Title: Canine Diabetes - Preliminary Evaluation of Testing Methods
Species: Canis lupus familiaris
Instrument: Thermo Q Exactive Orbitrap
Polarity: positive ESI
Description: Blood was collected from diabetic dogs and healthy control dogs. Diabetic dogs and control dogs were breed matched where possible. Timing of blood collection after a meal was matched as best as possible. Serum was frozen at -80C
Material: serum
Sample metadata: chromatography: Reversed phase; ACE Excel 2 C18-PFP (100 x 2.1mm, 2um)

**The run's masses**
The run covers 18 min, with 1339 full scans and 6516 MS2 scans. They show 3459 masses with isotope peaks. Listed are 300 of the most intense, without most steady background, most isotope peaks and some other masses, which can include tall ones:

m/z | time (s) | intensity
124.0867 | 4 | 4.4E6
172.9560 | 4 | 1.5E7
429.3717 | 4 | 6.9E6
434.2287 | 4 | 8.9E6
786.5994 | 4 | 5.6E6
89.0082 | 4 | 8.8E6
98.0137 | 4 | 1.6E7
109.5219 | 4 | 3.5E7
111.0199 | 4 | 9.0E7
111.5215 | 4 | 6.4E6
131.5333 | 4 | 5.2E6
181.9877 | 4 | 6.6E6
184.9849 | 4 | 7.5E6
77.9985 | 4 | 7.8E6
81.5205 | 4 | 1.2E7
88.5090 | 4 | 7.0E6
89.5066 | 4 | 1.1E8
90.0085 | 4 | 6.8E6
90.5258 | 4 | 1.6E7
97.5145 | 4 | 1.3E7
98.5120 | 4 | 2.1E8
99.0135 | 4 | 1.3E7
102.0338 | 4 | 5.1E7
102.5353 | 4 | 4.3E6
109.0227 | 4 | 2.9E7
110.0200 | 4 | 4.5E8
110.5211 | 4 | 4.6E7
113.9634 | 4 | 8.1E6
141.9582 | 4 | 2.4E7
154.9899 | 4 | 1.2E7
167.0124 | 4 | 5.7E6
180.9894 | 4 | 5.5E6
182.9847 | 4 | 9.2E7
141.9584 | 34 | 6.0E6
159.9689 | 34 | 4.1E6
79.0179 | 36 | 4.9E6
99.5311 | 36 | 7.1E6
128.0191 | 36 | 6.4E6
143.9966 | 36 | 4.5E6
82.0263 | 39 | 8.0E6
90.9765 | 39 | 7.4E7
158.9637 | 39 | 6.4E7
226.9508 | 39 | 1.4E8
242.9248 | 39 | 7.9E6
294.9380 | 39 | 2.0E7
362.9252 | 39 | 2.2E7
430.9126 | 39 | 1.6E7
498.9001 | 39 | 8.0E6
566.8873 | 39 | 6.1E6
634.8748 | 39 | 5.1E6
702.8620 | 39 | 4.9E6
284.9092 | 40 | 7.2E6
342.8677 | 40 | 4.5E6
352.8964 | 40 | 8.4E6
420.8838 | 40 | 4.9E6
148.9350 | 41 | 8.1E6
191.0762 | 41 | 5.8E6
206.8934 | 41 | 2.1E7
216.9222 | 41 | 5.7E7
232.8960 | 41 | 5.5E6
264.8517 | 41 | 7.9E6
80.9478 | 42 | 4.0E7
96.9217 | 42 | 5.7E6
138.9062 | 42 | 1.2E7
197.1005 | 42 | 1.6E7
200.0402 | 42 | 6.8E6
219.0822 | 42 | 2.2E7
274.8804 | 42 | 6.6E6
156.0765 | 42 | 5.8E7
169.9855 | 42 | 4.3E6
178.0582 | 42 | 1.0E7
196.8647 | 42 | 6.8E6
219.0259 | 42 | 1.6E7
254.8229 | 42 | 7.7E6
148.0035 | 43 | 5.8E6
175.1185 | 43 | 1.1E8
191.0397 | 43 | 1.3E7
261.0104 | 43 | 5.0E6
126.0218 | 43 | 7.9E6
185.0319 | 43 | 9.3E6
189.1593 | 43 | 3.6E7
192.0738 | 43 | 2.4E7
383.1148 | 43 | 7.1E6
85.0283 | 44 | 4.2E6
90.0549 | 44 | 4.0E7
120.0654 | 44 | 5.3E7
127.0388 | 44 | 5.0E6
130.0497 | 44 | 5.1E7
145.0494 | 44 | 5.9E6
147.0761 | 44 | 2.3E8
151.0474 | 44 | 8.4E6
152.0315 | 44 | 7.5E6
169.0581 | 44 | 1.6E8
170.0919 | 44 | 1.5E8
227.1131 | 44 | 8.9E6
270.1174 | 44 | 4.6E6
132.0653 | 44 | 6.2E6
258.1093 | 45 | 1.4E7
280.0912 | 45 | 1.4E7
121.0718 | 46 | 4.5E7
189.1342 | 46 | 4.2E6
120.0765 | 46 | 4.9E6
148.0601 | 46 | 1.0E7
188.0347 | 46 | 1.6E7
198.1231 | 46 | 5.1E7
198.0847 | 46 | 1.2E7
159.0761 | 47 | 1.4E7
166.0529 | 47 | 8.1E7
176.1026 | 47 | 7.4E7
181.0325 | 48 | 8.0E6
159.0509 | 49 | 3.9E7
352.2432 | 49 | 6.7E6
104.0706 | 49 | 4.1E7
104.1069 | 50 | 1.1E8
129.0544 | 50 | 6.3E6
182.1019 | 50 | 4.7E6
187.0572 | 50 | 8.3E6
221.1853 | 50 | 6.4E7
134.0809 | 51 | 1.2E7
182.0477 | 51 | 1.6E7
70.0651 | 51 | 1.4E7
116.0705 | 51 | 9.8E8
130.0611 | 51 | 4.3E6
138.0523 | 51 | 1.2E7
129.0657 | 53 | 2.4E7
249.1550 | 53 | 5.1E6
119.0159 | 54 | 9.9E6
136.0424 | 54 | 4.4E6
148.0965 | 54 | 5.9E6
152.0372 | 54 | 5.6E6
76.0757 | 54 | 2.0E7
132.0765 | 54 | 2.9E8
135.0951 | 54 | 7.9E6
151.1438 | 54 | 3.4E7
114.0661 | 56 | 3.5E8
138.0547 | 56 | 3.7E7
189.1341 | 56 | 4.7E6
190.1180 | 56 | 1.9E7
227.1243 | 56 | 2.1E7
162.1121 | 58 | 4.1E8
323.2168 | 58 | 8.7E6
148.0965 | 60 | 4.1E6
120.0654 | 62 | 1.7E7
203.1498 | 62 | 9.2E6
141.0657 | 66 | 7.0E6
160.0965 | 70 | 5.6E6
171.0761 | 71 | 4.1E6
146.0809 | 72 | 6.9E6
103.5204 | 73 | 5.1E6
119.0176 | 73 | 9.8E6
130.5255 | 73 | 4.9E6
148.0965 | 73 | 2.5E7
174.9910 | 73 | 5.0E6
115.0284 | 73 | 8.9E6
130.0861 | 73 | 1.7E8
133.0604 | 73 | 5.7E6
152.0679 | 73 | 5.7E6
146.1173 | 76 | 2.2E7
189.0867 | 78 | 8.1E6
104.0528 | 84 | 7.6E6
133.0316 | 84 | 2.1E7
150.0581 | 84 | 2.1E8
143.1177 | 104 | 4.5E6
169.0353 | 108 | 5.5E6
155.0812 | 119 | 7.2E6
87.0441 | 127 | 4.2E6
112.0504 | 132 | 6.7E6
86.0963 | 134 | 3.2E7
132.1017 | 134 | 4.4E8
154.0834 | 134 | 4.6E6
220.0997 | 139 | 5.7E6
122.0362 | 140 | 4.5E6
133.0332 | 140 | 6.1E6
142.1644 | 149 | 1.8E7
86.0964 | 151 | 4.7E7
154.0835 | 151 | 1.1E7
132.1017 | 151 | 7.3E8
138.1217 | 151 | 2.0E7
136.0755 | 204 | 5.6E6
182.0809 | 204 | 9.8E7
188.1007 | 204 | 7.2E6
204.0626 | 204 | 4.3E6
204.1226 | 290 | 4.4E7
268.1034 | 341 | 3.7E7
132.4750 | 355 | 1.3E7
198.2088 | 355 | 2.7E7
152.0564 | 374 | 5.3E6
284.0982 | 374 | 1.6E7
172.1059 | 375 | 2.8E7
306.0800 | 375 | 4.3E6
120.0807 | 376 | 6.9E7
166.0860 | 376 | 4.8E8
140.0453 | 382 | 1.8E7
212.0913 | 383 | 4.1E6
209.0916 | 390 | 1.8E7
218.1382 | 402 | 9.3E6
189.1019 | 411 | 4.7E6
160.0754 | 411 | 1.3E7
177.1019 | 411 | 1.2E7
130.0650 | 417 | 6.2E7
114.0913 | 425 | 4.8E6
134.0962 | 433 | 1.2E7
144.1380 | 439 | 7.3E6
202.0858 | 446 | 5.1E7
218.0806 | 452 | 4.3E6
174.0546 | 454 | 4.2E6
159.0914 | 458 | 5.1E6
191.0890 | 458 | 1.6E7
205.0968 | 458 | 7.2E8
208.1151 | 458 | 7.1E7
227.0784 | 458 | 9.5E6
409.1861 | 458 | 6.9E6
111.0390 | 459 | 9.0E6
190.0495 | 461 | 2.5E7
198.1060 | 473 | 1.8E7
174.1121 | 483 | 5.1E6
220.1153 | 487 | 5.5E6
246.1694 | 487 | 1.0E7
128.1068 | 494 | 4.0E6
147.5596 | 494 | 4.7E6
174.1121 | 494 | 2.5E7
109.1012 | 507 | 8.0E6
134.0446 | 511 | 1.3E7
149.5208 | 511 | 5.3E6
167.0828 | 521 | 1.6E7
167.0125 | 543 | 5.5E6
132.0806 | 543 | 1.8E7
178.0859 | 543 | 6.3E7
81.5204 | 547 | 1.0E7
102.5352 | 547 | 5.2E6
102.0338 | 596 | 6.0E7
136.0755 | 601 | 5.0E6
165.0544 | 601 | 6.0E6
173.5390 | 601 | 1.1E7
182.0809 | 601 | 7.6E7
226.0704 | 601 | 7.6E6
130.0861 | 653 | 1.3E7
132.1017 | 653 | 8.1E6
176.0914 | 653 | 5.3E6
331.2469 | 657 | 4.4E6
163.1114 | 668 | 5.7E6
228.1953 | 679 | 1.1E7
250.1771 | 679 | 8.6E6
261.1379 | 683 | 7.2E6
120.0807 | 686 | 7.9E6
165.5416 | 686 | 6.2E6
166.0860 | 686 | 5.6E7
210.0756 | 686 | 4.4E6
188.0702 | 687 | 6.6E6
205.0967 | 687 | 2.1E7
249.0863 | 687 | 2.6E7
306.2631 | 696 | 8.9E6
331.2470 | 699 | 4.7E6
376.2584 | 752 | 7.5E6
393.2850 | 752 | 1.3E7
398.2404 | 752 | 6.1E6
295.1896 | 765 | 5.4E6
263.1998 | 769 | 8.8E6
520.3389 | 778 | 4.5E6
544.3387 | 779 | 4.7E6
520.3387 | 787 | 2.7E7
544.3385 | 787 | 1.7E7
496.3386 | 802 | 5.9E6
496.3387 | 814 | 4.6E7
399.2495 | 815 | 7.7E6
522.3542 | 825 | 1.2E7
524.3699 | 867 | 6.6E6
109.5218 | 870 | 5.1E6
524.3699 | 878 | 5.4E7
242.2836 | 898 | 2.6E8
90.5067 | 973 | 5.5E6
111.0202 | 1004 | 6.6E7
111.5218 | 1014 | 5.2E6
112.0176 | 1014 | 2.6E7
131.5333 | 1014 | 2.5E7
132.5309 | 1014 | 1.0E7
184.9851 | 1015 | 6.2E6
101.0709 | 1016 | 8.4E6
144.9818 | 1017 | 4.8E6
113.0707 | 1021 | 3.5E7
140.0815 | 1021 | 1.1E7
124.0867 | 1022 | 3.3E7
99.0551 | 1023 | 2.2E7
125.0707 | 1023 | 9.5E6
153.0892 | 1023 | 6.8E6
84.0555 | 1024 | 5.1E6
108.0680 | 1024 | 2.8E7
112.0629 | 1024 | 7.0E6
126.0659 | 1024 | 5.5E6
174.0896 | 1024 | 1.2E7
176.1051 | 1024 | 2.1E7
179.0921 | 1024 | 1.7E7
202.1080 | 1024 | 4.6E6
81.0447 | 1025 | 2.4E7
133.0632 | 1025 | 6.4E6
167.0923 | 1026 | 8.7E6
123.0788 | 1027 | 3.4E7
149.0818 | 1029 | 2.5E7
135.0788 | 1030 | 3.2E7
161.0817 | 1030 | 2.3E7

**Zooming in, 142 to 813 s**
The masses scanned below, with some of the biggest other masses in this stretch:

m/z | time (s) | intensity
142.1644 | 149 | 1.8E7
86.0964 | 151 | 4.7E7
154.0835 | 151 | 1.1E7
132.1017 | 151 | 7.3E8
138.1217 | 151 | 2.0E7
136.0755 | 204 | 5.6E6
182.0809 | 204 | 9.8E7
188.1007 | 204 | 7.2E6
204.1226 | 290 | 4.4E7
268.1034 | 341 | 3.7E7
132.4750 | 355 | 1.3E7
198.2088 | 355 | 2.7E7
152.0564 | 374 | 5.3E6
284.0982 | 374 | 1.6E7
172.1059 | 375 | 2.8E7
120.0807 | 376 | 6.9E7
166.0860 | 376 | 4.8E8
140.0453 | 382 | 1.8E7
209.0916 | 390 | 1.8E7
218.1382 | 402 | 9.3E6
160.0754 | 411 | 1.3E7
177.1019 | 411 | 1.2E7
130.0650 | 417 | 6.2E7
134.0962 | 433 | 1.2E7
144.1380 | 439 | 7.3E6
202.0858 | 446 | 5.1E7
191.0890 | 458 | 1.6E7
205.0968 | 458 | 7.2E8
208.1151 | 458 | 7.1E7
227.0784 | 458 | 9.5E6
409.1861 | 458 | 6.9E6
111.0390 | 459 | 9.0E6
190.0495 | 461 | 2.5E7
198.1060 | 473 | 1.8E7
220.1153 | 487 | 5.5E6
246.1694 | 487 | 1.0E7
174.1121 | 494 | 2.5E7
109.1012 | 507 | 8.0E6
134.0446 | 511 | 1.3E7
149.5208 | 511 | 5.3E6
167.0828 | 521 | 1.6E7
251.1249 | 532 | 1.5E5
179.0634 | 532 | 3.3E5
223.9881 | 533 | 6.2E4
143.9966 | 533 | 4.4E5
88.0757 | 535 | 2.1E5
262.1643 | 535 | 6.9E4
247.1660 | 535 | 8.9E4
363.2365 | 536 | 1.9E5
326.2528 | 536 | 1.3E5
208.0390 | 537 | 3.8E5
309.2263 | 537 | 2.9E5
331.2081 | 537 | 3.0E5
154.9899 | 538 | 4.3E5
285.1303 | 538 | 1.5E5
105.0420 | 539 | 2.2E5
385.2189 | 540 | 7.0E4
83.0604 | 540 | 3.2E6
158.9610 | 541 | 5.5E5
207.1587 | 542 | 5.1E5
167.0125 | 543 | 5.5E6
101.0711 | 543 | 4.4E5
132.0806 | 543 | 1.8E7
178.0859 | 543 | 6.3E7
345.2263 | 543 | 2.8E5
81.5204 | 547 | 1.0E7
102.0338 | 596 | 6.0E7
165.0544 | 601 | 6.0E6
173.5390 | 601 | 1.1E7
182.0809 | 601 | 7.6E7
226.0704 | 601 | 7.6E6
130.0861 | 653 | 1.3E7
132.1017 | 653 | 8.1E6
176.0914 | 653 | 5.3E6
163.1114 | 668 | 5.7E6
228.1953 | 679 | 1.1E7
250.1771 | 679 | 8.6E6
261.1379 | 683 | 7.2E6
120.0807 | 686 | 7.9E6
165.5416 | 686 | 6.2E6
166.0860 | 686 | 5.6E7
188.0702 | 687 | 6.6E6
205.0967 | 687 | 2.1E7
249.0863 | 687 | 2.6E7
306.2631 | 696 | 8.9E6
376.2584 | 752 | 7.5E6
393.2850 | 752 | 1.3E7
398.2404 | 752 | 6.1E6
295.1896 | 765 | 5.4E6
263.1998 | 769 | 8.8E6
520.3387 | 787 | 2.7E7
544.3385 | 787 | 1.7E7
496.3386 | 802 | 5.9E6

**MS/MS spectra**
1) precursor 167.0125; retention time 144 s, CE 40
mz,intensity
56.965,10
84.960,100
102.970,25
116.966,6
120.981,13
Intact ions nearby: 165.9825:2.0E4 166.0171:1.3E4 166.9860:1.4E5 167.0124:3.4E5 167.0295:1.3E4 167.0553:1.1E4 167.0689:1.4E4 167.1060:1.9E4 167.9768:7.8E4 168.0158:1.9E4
Likely inorganic or metal-containing ion. Estimated probability 0.80.

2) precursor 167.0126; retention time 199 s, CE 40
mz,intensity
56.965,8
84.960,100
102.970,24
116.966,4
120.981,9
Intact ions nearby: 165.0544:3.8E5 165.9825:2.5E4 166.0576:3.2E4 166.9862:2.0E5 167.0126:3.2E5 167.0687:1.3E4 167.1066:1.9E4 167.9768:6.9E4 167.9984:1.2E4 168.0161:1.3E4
Likely inorganic or metal-containing ion. Estimated probability 0.80.

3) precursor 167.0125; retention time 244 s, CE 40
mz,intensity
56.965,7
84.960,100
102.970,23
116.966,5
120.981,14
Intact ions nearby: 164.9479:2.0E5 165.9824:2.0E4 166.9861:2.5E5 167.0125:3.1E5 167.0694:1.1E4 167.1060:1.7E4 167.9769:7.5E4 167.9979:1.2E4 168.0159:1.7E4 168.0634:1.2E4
Likely calcium adduct ion: CaC5H7N2O2+. Estimated probability 0.75.

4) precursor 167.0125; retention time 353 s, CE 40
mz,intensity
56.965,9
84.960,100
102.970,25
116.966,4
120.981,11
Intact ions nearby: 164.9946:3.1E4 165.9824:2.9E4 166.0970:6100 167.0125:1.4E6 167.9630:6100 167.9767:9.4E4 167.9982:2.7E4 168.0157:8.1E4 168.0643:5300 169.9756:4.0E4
Likely calcium adduct ion: CaC5H7N2O2+. Estimated probability 0.75.

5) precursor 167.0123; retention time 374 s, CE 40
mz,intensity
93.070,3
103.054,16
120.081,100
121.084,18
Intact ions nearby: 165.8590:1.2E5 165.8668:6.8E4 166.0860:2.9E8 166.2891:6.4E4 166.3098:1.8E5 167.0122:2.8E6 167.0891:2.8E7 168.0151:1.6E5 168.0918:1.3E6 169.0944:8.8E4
Likely calcium adduct ion: CaC5H7N2O2+. A better scan would help confirm this. Estimated probability 0.84. The spectrum may be mixed.

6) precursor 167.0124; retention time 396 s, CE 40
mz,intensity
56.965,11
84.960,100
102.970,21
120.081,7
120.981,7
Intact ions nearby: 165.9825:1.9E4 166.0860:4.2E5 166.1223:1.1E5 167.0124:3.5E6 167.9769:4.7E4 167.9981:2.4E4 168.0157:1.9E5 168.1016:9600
Likely calcium adduct ion: CaC5H7N2O2+. Estimated probability 0.75.

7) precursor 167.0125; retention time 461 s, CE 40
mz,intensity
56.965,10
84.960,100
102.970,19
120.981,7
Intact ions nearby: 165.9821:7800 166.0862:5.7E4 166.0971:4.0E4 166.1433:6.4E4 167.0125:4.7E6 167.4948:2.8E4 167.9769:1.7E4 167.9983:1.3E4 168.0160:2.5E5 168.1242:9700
Likely calcium adduct ion: CaC5H7N2O2+. Estimated probability 0.75.

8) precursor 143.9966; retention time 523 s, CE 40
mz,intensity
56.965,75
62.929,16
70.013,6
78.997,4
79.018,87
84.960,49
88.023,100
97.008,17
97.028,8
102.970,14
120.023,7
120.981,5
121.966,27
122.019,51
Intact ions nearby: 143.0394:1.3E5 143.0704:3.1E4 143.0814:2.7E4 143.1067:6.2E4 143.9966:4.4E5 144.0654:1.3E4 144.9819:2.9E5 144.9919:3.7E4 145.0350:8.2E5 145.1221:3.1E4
Unknown.

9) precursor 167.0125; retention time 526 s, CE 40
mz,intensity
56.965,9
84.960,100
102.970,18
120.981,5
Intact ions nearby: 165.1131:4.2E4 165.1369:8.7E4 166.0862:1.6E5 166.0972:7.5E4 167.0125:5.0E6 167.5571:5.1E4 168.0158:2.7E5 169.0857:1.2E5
Likely inorganic or metal-containing ion. Estimated probability 0.80.

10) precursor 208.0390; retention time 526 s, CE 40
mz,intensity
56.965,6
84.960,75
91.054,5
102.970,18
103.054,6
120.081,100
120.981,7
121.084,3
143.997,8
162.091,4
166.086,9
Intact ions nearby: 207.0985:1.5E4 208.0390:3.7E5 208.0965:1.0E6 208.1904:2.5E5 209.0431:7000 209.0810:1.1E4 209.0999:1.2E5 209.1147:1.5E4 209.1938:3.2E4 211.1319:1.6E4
Likely inorganic or metal-containing ion. A better scan would help confirm this. Estimated probability 0.78. The spectrum may be mixed.

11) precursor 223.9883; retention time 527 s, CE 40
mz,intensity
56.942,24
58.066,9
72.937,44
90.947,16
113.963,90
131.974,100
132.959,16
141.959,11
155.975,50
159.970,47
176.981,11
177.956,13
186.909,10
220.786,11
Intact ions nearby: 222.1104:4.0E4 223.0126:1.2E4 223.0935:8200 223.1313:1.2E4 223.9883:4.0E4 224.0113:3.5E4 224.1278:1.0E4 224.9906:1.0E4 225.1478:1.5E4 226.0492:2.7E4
Likely inorganic or metal-containing ion. Estimated probability 0.80. The spectrum may be mixed.

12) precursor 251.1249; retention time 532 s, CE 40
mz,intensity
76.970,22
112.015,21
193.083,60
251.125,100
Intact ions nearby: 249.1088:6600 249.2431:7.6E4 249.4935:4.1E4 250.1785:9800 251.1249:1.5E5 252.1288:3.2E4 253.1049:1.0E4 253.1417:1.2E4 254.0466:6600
Tentative composition C12H20NaO4+. Estimated probability 0.81.
Assigned peaks: 112.015 C5H4O3+•; 193.083 C9H14NaO3+; 251.125 precursor

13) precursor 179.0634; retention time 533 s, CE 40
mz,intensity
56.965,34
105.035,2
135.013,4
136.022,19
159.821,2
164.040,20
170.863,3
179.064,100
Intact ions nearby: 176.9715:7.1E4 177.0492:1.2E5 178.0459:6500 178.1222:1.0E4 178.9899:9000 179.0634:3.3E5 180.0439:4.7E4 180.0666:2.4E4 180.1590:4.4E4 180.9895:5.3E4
Tentative composition C9H11N2S+. This spectrum alone may not be enough to confirm it. Estimated probability 0.84.
Ranked candidates: N,N-dimethyl-1,3-benzothiazol-2-amine, CN(C)c1nc2ccccc2s1 as [M+H]+: 0.13; N,N-dimethyl-1,3-benzothiazol-1-ium-1-amine, CN(C)[s+]1cnc2ccccc21 as [M]+: 0.04; not listed: 0.83
Assigned peaks: 135.013 C7H5NS+•; 136.022 C7H6NS+; 164.040 C8H8N2S+•; 179.064 precursor

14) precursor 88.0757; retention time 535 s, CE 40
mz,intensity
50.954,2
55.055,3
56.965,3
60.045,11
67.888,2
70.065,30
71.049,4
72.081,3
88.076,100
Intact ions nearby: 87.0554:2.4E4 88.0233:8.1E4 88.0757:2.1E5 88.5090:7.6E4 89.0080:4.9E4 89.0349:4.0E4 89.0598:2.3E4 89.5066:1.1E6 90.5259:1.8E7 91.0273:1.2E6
C4H10NO+; most likely C4H9NO as [M+H]+. No structure assigned. Estimated probability 0.88.
Ranked candidates for C4H9NO [M+H]+: N-ethylacetamide, CCNC(C)=O: 0.43; 3-methylazetidin-2-ol, CC1CNC1O: 0.06; 1-methylazetidin-2-ol, CN1CCC1O: 0.06; 2-methylazetidin-2-ol, CC1(O)CCN1: 0.04; not listed: 0.41
Assigned peaks: 60.045 C2H6NO+; 70.065 C4H8N+; 71.049 C4H7O+; 88.076 precursor

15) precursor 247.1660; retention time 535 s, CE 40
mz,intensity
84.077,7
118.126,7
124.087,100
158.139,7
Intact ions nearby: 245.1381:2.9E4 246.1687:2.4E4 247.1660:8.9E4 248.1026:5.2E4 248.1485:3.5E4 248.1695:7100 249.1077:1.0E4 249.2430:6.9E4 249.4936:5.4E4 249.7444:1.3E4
Tentative composition C12H19N6+. Estimated probability 0.52.
Assigned peaks: 124.087 C6H10N3+

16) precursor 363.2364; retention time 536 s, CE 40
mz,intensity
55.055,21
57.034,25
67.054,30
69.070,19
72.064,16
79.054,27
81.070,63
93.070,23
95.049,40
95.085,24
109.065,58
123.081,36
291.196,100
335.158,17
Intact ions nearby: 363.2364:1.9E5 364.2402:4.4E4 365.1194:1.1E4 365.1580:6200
Tentative composition C18H35O7+. This spectrum alone may not be enough to confirm it. Estimated probability 0.65.
Assigned peaks: 55.055 C4H7+; 57.034 C3H5O+; 67.054 C5H7+; 69.070 C5H9+; 79.054 C6H7+; 81.070 C6H9+; 93.070 C7H9+; 95.049 C6H7O+; 95.085 C7H11+; 109.065 C7H9O+; 123.081 C8H11O+; 291.196 C18H27O3+

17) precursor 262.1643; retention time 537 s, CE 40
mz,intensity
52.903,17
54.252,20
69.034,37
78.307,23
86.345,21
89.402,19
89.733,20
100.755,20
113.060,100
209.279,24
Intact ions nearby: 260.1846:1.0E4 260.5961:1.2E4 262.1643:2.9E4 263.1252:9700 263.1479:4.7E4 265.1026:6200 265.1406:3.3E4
The ion is C12H24NO5+. Much of the strong signal is not assigned to this ion.

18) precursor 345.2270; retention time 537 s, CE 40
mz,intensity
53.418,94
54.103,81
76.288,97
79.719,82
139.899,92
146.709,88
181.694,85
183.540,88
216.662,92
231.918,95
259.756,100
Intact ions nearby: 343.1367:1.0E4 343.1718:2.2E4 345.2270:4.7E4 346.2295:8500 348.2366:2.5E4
The ion is C18H33O6+. A better scan would help confirm this. Much of the strong signal is not assigned to this ion.

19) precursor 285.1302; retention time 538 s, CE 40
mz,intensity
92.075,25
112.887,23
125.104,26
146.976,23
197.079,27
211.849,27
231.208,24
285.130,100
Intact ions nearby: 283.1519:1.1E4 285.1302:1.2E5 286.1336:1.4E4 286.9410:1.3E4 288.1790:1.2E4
Tentative composition C12H22NaO6+. Another ion of the same compound would help confirm this. Much of the strong signal is not assigned to this ion.

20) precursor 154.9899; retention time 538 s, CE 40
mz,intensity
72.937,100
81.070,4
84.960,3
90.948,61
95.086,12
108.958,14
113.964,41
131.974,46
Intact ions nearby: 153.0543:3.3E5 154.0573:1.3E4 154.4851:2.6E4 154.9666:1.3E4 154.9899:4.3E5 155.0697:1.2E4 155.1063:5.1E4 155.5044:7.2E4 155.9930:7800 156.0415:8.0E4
Likely inorganic or metal-containing ion. Estimated probability 0.80.

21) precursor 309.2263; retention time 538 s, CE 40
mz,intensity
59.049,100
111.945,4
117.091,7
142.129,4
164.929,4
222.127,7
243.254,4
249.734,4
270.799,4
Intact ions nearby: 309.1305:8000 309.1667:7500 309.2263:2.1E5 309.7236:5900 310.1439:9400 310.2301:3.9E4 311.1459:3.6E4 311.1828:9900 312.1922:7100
[M+H]+ of C15H32O6, probably PPG (5), CC(O)COC(C)COC(C)COC(C)COC(C)CO. Estimated probability 0.74. Likely class: Organooxygen compounds.
Ranked candidates for C15H32O6 [M+H]+: PPG (5), CC(O)COC(C)COC(C)COC(C)COC(C)CO: 0.74; not listed: 0.26
Assigned peaks: 59.049 C3H7O+; 117.091 C6H13O2+

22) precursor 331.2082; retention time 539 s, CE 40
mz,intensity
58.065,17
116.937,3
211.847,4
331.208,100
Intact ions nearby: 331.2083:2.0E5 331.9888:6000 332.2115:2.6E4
Comes out with scan 21, and the two masses fit one molecule, C15H32O6, as [M+H]+ there and [M+Na]+ here. So this ion is probably C15H32NaO6+.

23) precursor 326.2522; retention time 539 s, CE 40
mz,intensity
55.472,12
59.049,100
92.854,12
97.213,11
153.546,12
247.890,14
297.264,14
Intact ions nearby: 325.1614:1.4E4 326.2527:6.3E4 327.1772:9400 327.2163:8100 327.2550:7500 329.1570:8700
Appears at about the same time as scan 21, and together they fit one molecule, C15H32O6, as [M+H]+ there and [M+NH4]+ here. So this ion is probably C15H36NO6+.
Assigned peaks: 59.049 C3H7O+

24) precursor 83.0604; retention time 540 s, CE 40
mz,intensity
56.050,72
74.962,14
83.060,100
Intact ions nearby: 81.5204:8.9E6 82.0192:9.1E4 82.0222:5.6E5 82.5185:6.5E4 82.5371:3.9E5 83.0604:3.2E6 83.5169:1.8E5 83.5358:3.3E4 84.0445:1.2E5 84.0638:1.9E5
The ion is C4H7N2+. A better scan would help confirm this. Estimated probability 0.97.
Ranked candidates for C4H6N2 [M+H]+: Fomepizole, Cc1cn[nH]c1: 0.19; 1-Methylimidazole, Cn1ccnc1: 0.05; not listed: 0.76
Assigned peaks: 56.050 C3H6N+; 83.060 precursor

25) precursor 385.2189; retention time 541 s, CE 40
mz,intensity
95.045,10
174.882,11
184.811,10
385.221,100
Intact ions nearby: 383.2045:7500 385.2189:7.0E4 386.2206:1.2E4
The ion is C18H34NaO7+. Another ion of the same compound would help confirm this.

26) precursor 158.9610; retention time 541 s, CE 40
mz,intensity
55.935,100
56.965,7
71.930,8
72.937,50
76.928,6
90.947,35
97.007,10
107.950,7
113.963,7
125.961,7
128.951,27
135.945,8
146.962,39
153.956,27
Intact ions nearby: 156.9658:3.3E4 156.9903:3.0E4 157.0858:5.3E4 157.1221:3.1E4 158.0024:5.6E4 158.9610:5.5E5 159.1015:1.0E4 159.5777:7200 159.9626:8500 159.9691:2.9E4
Likely inorganic or metal-containing ion. Estimated probability 0.80.

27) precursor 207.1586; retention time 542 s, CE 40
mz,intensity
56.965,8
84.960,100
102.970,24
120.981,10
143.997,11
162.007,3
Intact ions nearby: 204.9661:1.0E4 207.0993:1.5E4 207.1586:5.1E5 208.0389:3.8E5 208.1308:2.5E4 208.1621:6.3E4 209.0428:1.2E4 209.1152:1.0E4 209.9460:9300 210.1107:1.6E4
Tentative composition C10H23O4+. This spectrum alone may not be enough to confirm it. Much of the strong signal is not assigned to this ion.

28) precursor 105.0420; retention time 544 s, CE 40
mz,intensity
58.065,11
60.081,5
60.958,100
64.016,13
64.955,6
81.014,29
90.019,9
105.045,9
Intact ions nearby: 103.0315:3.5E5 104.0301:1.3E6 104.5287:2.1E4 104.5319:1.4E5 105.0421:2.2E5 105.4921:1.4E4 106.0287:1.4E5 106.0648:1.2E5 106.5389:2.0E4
The ion is C4H6N2Na+. Another ion of the same compound would help confirm this. Much of the strong signal is not assigned to this ion.

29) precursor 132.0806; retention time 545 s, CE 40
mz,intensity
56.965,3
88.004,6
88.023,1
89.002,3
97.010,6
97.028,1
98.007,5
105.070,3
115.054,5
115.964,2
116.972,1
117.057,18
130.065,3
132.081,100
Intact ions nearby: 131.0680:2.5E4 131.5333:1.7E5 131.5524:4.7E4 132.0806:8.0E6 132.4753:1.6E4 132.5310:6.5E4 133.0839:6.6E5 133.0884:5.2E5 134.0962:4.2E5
The ion is C9H10N+.

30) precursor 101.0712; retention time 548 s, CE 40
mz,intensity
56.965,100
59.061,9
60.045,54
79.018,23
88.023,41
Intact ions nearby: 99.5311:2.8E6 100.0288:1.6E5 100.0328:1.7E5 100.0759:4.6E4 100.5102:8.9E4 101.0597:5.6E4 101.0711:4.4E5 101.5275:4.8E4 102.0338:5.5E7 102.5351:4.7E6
Tentative composition C4H9N2O+. Another ion of the same compound would help confirm this. Much of the strong signal is not assigned to this ion.

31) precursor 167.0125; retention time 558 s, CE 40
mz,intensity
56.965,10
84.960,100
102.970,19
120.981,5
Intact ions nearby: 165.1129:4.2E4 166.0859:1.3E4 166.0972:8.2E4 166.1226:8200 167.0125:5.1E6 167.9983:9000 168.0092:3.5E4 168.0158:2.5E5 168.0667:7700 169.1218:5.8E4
Likely inorganic or metal-containing ion. Estimated probability 0.80.

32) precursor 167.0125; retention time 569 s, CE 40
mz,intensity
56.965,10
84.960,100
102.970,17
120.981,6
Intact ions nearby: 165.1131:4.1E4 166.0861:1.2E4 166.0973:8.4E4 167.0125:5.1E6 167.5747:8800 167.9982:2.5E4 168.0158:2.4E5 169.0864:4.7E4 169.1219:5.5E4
Likely inorganic or metal-containing ion. Estimated probability 0.80.

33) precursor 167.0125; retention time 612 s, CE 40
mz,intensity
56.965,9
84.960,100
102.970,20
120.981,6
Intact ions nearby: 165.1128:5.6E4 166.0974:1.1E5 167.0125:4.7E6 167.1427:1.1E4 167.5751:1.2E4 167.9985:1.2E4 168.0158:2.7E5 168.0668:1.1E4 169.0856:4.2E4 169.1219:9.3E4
Likely inorganic or metal-containing ion. Estimated probability 0.80.

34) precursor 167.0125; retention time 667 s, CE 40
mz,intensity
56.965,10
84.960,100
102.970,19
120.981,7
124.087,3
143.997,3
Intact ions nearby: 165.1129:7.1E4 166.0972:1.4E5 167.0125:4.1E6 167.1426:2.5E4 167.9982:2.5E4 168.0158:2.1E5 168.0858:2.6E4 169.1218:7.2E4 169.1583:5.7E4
Likely inorganic or metal-containing ion. Estimated probability 0.80.

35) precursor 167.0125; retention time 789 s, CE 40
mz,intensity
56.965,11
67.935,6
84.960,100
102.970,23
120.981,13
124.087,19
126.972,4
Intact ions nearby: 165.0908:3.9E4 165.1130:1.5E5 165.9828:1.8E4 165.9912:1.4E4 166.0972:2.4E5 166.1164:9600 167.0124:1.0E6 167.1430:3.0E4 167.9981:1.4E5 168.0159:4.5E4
Likely inorganic or metal-containing ion. Estimated probability 0.80.

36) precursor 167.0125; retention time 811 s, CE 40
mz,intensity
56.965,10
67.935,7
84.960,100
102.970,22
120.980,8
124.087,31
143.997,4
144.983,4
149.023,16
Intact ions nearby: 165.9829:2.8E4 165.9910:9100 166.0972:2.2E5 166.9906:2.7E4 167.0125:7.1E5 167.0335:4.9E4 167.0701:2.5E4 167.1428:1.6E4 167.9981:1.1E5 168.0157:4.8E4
Likely inorganic or metal-containing ion. Estimated probability 0.80.

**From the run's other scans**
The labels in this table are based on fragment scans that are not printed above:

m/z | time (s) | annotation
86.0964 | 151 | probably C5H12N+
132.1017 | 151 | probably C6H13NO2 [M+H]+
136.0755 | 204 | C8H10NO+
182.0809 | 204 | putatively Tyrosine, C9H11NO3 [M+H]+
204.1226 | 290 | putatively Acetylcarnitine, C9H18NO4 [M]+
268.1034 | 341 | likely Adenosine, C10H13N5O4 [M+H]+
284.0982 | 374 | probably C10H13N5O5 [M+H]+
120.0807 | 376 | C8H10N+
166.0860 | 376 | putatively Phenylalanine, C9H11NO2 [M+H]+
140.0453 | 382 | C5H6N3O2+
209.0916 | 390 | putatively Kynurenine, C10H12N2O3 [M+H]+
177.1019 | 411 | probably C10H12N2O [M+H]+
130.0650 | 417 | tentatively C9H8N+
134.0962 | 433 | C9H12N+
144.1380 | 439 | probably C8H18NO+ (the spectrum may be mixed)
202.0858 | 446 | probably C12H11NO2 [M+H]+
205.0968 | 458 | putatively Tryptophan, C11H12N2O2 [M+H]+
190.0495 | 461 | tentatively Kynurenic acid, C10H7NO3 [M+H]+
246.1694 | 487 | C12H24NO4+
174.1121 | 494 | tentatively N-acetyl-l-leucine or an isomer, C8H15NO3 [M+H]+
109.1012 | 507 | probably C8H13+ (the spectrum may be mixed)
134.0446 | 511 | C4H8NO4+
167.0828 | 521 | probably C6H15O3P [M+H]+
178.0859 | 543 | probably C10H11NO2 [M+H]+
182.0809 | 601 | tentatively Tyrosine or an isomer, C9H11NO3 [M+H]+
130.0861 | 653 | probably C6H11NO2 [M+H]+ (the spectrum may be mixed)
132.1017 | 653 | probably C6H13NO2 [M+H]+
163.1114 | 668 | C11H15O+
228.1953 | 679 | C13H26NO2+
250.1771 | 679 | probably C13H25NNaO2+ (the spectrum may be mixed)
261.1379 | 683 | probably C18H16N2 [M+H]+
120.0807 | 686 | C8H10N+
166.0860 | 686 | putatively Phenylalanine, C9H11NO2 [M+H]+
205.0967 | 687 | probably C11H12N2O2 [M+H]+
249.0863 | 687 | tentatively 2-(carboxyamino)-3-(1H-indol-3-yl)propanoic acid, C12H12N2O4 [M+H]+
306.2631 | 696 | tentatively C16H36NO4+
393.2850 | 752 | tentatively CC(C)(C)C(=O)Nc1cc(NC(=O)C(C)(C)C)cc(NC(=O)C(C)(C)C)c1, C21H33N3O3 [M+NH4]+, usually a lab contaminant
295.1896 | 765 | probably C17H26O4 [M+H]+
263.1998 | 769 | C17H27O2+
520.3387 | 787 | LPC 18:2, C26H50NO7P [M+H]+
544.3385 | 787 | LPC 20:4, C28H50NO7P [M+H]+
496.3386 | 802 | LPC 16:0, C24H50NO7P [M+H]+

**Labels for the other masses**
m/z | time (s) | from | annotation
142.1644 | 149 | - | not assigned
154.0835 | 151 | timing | probably [M+Na]+ of the molecule that gives 132.1017 (C6H13NO2)
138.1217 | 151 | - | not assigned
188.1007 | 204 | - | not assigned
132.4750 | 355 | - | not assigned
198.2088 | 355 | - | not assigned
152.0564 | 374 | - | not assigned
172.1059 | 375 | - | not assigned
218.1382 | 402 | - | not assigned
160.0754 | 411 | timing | probably [M+H-NH3]+ of the molecule that gives 177.1019 (C10H12N2O)
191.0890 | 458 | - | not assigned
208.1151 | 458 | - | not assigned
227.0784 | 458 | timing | probably [M+Na]+ of the molecule that gives 205.0968 (putatively Tryptophan)
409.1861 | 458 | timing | probably [2M+H]+ of the molecule that gives 205.0968 (putatively Tryptophan)
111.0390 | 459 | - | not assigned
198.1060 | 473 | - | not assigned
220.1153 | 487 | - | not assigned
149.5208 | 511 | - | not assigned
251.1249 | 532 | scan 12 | tentatively C12H20NaO4+
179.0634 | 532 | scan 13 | tentatively C9H11N2S+
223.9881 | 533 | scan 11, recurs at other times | probably an inorganic or metal-containing ion (perhaps background, or a peak's tail)
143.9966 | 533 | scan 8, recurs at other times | not assigned (perhaps background, or a peak's tail)
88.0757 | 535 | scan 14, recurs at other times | probably C4H9NO [M+H]+ (perhaps background, or a peak's tail)
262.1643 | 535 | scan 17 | probably C12H24NO5+ (the spectrum may be mixed)
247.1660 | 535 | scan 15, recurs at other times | tentatively C12H19N6+ (perhaps background, or a peak's tail)
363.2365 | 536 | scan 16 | tentatively C18H35O7+
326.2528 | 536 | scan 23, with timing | probably [M+NH4]+ of the molecule that gives 309.2263 (likely PPG (5)), usually a lab contaminant
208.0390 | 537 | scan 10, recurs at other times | probably an inorganic or metal-containing ion (perhaps background, or a peak's tail)
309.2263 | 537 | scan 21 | likely PPG (5), C15H32O6 [M+H]+, usually a lab contaminant
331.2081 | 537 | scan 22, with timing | probably [M+Na]+ of the molecule that gives 309.2263 (likely PPG (5)), usually a lab contaminant
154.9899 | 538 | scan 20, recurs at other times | probably an inorganic or metal-containing ion (perhaps background, or a peak's tail)
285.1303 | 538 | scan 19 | tentatively C12H22NaO6+ (the spectrum may be mixed)
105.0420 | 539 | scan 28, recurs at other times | probably C4H6N2Na+ (the spectrum may be mixed) (perhaps background, or a peak's tail)
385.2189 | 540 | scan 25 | probably C18H34NaO7+
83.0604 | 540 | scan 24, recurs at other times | probably C4H7N2+ (perhaps background, or a peak's tail)
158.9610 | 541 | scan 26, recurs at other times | probably an inorganic or metal-containing ion (perhaps background, or a peak's tail)
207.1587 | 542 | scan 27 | tentatively C10H23O4+ (the spectrum may be mixed)
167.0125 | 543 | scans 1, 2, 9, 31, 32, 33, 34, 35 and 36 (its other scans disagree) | probably an inorganic or metal-containing ion
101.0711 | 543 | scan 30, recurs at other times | tentatively C4H9N2O+ (the spectrum may be mixed) (perhaps background, or a peak's tail)
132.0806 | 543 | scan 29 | probably C9H10N+
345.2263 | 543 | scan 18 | probably C18H33O6+ (the spectrum may be mixed)
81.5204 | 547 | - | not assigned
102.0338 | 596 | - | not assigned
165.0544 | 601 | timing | probably [M+H-NH3]+ of the molecule that gives 182.0809 (tentatively Tyrosine or an isomer)
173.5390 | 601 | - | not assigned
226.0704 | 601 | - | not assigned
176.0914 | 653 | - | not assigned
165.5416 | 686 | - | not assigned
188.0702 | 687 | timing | probably [M+H-NH3]+ of the molecule that gives 205.0967 (C11H12N2O2)
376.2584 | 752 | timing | probably [M+H]+ of the molecule that gives 393.2850 (C21H33N3O3), usually a lab contaminant
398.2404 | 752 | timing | probably [M+Na]+ of the molecule that gives 393.2850 (C21H33N3O3), usually a lab contaminant

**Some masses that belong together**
- At 151 s, 2 masses probably come from one molecule, C6H13NO2: 132.1017 [M+H]+ and 154.0835 [M+Na]+.
- At 411 s, 2 masses probably come from one molecule, C10H12N2O: 177.1019 [M+H]+ and 160.0754 [M+H-NH3]+.
- At 458 s, 3 masses probably come from one molecule, putatively Tryptophan (C11H12N2O2): 205.0968 [M+H]+, 227.0784 [M+Na]+ and 409.1861 [2M+H]+.
- At 537 s, 3 masses probably come from one molecule, likely PPG (5) (C15H32O6), usually a lab contaminant: 309.2263 [M+H]+, 331.2081 [M+Na]+ and 326.2528 [M+NH4]+.
- At 601 s, 2 masses probably come from one molecule, tentatively Tyrosine or an isomer (C9H11NO3): 182.0809 [M+H]+ and 165.0544 [M+H-NH3]+.
- At 687 s, 2 masses probably come from one molecule, C11H12N2O2: 205.0967 [M+H]+ and 188.0702 [M+H-NH3]+.
- At 752 s, 3 masses probably come from one molecule, tentatively CC(C)(C)C(=O)Nc1cc(NC(=O)C(C)(C)C)cc(NC(=O)C(C)(C)C)c1 (C21H33N3O3), usually a lab contaminant: 393.2850 [M+NH4]+, 376.2584 [M+H]+ and 398.2404 [M+Na]+.